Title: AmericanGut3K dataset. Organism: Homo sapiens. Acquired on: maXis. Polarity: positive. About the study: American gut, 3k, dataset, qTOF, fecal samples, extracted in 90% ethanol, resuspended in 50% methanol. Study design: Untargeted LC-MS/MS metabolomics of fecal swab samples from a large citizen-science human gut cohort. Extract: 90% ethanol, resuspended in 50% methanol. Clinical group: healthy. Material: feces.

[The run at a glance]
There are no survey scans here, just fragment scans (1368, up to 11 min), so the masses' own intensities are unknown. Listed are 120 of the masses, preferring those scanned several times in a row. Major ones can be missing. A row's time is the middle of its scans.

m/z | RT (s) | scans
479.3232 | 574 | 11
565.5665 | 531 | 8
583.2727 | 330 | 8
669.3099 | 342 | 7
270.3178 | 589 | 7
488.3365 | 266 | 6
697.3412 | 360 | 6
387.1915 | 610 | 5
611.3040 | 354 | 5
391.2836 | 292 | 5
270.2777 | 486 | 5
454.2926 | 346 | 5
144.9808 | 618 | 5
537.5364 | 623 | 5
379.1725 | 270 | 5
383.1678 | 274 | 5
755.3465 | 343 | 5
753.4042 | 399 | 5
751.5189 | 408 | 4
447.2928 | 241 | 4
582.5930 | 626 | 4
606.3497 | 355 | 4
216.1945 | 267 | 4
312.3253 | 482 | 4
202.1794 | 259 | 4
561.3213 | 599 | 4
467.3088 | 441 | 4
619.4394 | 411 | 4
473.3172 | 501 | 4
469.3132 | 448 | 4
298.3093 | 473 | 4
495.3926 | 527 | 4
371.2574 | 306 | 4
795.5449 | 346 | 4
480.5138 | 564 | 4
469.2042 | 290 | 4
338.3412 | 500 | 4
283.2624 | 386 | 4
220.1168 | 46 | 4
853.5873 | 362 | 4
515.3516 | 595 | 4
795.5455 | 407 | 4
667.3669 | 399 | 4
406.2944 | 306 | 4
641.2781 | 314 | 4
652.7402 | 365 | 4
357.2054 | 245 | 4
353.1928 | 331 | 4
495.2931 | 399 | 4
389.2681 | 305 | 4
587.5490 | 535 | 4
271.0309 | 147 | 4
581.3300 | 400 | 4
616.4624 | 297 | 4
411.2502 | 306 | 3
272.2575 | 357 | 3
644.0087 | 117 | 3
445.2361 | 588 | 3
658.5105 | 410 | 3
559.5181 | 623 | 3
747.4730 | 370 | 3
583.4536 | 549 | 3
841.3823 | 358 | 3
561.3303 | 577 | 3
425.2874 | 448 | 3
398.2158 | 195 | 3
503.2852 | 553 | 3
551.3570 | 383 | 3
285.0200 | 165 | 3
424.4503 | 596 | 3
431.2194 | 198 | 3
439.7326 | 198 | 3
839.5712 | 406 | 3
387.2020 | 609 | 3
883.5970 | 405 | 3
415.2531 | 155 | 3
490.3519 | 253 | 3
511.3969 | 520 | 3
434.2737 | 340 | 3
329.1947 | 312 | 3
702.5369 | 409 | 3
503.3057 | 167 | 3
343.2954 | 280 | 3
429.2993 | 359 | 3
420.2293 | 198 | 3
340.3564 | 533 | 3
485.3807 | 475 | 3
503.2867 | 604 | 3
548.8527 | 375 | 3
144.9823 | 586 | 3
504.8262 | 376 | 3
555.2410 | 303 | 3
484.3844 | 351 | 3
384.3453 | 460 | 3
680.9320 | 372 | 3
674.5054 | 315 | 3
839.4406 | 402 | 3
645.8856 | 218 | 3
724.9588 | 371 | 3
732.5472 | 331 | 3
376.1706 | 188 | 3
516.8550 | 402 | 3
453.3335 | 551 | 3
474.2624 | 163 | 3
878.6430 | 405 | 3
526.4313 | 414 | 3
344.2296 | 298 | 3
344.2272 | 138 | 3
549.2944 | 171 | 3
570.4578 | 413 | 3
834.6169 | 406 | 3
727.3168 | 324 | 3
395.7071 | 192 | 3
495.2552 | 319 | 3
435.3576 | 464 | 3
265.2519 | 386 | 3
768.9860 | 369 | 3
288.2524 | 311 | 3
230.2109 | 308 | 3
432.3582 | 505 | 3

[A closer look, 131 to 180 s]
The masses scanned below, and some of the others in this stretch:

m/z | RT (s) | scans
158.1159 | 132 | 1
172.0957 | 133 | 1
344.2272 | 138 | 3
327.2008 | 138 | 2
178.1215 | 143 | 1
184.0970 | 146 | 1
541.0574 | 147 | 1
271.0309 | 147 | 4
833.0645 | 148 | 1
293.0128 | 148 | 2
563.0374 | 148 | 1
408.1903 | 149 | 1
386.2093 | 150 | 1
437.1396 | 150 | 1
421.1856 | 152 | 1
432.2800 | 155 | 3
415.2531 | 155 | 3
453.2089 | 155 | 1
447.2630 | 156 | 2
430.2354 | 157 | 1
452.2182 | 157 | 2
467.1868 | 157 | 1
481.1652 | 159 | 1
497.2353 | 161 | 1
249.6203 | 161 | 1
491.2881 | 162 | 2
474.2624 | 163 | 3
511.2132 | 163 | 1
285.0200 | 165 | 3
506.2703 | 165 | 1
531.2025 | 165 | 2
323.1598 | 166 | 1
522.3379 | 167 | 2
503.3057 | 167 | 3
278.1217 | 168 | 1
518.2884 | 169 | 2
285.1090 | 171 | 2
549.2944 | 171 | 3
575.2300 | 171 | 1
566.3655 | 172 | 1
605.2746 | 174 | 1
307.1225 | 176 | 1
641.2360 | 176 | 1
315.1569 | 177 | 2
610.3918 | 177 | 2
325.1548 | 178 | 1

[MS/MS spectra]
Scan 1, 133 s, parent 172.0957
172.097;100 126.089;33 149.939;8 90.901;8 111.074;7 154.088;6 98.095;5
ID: The ion is C8H14NO3+. This scan alone may not settle the call.

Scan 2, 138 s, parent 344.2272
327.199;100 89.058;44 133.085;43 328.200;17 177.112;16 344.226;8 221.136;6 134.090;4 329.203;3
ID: Likely heptaethylene glycol, OCCOCCOCCOCCOCCOCCOCCO (C14H30O8, [M+NH4]+). (p = 0.89). Likely class: Organooxygen compounds. This scan alone may not settle the call.
Assigned peaks:
344.226: C14H34NO8+ (precursor)
327.199: C14H31O8+ (NH3 lost)
133.085: C6H13O3+ (*CCOCCOCCO)
Candidates for C14H30O8 [M+NH4]+, with the chance of each:
heptaethylene glycol, OCCOCCOCCOCCOCCOCCOCCO, p=89%
none of these, p=11%

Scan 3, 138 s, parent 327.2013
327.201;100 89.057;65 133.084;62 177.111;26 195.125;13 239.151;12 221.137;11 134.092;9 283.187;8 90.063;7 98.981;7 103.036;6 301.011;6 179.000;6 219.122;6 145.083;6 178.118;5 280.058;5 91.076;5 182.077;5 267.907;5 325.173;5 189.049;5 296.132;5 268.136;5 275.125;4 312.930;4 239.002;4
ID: Appears at about the same time as scan 2, and together they fit one molecule, C14H30O8, as [M+NH4]+ there and [M+H]+ here. So this ion is probably C14H31O8+.

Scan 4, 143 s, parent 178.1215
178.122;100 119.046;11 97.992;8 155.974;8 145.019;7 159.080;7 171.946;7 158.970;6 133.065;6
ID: Best ion formula, uncertain: C11H16NO+. This scan alone may not settle the call.

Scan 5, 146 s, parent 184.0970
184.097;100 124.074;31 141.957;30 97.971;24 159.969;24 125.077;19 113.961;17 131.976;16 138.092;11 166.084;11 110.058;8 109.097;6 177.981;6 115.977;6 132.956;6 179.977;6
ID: The ion is C9H14NO3+. This scan alone may not settle the call.

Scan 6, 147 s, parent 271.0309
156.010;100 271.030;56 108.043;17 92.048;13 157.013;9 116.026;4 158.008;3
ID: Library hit: sulfamethizole; C9H10N4O2S2; [M+H]+; Cc1nnc(NS(=O)(=O)c2ccc(N)cc2)s1. Regioisomers cannot be ruled out by MS2. Belongs to Benzenoids / Benzene and substituted derivatives.
Assigned peaks:
271.030: C9H11N4O2S2+ (precursor)
158.008: C6H8NS2+
156.010: C6H6NO2S+ (*S(=O)(=O)c1ccc(N)cc1)
108.043: C6H6NO+

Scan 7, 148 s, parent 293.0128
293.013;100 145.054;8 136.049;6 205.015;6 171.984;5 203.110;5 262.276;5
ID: Elutes with scan 6, and the two masses fit one molecule, C9H10N4O2S2, as [M+H]+ there and [M+Na]+ here. That would make the ion C9H10N4NaO2S2+.

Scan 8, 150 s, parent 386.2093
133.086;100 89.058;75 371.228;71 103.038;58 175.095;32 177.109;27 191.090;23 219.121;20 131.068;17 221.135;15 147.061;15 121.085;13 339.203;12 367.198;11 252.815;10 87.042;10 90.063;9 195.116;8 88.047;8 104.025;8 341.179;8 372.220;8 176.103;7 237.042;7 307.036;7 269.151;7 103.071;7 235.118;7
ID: Reads as magnesium adduct ion (MgC13H34N2O9+). (p = 0.74)

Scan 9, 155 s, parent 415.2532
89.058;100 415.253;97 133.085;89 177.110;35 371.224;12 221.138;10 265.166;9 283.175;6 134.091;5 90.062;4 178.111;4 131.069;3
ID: Level 2: Nonaethylene glycol | C18H38O10 | [M+H]+ | OCCOCCOCCOCCOCCOCCOCCOCCOCCO. Class: Organic oxygen compounds > Organooxygen compounds.
Assigned peaks:
415.253: C18H39O10+ (precursor)
283.175: C12H27O7+ (*OCCOCCOCCOCCOCCOCCO)
221.138: C10H21O5+ (*CCOCCOCCOCCOCCO)
133.085: C6H13O3+ (*CCOCCOCCO)
131.069: C6H11O3+

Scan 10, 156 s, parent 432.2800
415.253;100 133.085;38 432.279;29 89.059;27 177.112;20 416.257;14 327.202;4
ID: Elutes with scan 9, and the two masses fit one molecule, C18H38O10, as [M+H]+ there and [M+NH4]+ here. Likely Nonaethylene glycol, OCCOCCOCCOCCOCCOCCOCCOCCOCCO (C18H38O10, [M+NH4]+). (p = 0.87).
Assigned peaks:
432.279: C18H42NO10+ (precursor)
415.253: C18H39O10+ (NH3 lost)
327.202: C14H31O8+ (*OCCOCCOCCOCCOCCOCCOCCO)
133.085: C6H13O3+ (*CCOCCOCCO)
89.059: C4H9O2+ (*CCOCCO)
Candidates for C18H38O10 [M+NH4]+, with the chance of each:
Nonaethylene glycol, OCCOCCOCCOCCOCCOCCOCCOCCOCCO, p=87%
none of these, p=13%

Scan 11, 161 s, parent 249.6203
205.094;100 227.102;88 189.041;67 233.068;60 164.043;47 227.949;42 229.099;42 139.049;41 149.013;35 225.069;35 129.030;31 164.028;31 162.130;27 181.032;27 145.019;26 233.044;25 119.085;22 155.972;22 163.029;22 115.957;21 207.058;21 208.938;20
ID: Not annotated.

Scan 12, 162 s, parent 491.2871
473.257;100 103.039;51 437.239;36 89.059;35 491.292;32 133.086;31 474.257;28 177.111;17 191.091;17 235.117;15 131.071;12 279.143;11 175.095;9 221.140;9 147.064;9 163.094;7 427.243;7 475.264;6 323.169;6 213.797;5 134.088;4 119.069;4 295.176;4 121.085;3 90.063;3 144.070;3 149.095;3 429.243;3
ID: Low-mass fragments fit 103.039 C4H7O3+, 89.059 C4H9O2+. Often a marker: 89.059 (polyethylene glycol unit); isomers are possible.

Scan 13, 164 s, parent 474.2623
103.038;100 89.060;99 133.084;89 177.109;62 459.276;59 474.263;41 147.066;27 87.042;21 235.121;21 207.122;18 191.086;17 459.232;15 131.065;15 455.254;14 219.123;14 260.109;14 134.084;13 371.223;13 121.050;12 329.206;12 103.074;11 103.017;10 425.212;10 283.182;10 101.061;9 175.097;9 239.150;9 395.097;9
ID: Low-mass fragments fit 103.038 C4H7O3+, 89.060 C4H9O2+. Often a marker: 89.060 (polyethylene glycol unit); isomers are possible.

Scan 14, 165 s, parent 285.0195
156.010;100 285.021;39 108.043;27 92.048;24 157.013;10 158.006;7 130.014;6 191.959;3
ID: [M+H]+ of C10H9ClN4O2S; probably Sulfachloropyridazine, Nc1ccc(S(=O)(=O)Nc2ccc(Cl)nn2)cc1 or a near isomer. (p = 0.80). Likely class: Benzene and substituted derivatives. This scan alone may not settle the call.
Assigned peaks:
285.021: C10H10ClN4O2S+ (precursor)
156.010: C6H6NO2S+

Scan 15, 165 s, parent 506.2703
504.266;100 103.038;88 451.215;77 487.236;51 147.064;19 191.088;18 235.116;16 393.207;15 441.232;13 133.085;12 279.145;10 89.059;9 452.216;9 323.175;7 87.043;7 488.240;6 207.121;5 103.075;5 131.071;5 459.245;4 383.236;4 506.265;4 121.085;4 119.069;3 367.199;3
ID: Low-mass fragments fit 103.038 C4H7O3+, 89.059 C4H9O2+, 87.043 C4H7O2+.

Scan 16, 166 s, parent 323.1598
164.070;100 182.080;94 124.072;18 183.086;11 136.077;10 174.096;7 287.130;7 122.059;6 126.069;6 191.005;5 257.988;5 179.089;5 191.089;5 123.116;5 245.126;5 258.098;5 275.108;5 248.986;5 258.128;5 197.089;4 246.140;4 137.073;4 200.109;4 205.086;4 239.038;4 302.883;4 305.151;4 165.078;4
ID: Best ion formula, uncertain: C16H23N2O5+. This scan alone may not settle the call. (p = 0.81).
Assigned peaks:
182.080: C9H12NO3+
164.070: C9H10NO2+
123.116: C9H15+
122.059: C7H8NO+

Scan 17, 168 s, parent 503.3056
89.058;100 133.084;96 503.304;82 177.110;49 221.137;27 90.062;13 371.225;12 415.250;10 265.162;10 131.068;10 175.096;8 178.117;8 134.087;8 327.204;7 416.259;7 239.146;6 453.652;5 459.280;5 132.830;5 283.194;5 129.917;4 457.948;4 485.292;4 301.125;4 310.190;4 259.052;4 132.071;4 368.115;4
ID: The ion is C22H47O12+. This scan alone may not settle the call.

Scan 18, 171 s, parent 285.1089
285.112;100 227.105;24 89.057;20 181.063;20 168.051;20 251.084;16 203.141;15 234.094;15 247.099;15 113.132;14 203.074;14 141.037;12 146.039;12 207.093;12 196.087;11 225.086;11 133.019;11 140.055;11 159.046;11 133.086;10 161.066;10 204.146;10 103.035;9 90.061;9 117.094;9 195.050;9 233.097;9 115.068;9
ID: Low-mass fragments fit 133.086 C6H13O3+, 113.132 C8H17+. Often a marker: 133.086 (polyethylene glycol unit); isomers are possible.

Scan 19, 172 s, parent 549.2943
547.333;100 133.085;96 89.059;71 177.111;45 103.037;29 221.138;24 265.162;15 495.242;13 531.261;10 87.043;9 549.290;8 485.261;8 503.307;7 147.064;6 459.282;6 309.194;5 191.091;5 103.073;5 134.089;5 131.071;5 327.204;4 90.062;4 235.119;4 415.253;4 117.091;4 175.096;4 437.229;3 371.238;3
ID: Low-mass fragments fit 89.059 C4H9O2+, 87.043 C4H7O2+. Often a marker: 89.059 (polyethylene glycol unit); isomers are possible.

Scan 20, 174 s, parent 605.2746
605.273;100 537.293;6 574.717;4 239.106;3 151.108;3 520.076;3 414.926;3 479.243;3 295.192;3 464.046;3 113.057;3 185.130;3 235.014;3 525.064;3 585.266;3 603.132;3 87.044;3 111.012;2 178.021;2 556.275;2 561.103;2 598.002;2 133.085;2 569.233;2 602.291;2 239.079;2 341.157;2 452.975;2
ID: Precursor loses HF to 585.266. Low-mass fragments fit 87.044 C4H7O2+.

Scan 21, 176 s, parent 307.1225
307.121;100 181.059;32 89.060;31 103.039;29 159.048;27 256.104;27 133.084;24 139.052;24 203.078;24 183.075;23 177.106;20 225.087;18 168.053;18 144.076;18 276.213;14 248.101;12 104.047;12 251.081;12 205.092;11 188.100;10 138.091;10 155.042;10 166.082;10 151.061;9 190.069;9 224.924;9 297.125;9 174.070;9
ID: Low-mass fragments fit 144.076 C5H10N3O2+, 103.039 C4H7O3+, 89.060 C4H9O2+. Often a marker: 89.060 (polyethylene glycol unit); isomers are possible.

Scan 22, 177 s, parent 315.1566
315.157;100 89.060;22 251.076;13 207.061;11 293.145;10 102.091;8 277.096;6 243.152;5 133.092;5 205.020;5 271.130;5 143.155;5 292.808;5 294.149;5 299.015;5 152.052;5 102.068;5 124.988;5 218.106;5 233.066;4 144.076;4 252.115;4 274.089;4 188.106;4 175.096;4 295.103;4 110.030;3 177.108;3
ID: Best ion formula, uncertain: C19H23O4+. This scan alone may not settle the call.

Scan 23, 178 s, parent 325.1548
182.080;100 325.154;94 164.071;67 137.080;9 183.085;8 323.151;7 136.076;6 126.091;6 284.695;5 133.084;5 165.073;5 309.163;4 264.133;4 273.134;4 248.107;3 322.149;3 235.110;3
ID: Ion C19H21N2O3+, likely [M+H]+ of C19H20N2O3; structure open. This scan alone may not settle the call. (p = 0.77).
Assigned peaks:
182.080: C9H12NO3+
164.071: C9H10NO2+
136.076: C8H10NO+
126.091: C7H12NO+

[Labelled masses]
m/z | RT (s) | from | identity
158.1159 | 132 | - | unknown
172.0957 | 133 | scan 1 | probably C8H14NO3+
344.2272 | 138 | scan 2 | likely heptaethylene glycol, C14H30O8 [M+NH4]+, usually a lab contaminant
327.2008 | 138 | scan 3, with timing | probably [M+H]+ of the molecule that gives 344.2272 (likely heptaethylene glycol), usually a lab contaminant
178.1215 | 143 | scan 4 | tentatively C11H16NO+
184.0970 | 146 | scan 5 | probably C9H14NO3+
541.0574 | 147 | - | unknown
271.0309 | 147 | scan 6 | putatively sulfamethizole, C9H10N4O2S2 [M+H]+, often an added standard
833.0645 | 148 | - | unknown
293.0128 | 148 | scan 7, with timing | probably [M+Na]+ of the molecule that gives 271.0309 (putatively sulfamethizole), often an added standard
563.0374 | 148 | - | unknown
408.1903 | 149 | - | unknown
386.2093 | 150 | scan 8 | probably a magnesium adduct ion
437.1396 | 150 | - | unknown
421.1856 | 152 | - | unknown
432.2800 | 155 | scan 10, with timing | probably [M+NH4]+ of the molecule that gives 415.2531 (putatively Nonaethylene glycol), usually a lab contaminant
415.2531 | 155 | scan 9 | putatively Nonaethylene glycol, C18H38O10 [M+H]+, usually a lab contaminant
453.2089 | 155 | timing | probably [M+K]+ of the molecule that gives 415.2531 (putatively Nonaethylene glycol), usually a lab contaminant
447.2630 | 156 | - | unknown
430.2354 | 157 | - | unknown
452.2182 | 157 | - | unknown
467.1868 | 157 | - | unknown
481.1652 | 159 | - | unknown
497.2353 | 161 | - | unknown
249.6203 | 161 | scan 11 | unknown
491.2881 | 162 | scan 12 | unknown
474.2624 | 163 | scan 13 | unknown
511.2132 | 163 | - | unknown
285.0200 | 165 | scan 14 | likely Sulfachloropyridazine or an isomer, C10H9ClN4O2S [M+H]+, often an added standard
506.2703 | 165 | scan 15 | unknown
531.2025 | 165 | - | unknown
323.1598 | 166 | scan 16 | tentatively C16H23N2O5+
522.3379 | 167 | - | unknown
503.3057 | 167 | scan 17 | probably C22H47O12+
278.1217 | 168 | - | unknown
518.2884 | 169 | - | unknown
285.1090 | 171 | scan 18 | unknown
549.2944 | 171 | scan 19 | unknown
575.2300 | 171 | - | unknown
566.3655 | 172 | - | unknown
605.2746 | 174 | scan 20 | unknown
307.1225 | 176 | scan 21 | unknown
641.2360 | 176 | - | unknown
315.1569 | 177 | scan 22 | tentatively C19H23O4+
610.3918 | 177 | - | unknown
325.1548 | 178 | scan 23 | probably C19H20N2O3 [M+H]+

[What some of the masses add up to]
- At 138 s, 2 masses probably come from one molecule, likely heptaethylene glycol (C14H30O8), usually a lab contaminant: 344.2272 [M+NH4]+ and 327.2008 [M+H]+.
- At 147 s, 2 masses probably come from one molecule, putatively sulfamethizole (C9H10N4O2S2), often an added standard: 271.0309 [M+H]+ and 293.0128 [M+Na]+.
- At 155 s, 3 masses probably come from one molecule, putatively Nonaethylene glycol (C18H38O10), usually a lab contaminant: 415.2531 [M+H]+, 432.2800 [M+NH4]+ and 453.2089 [M+K]+.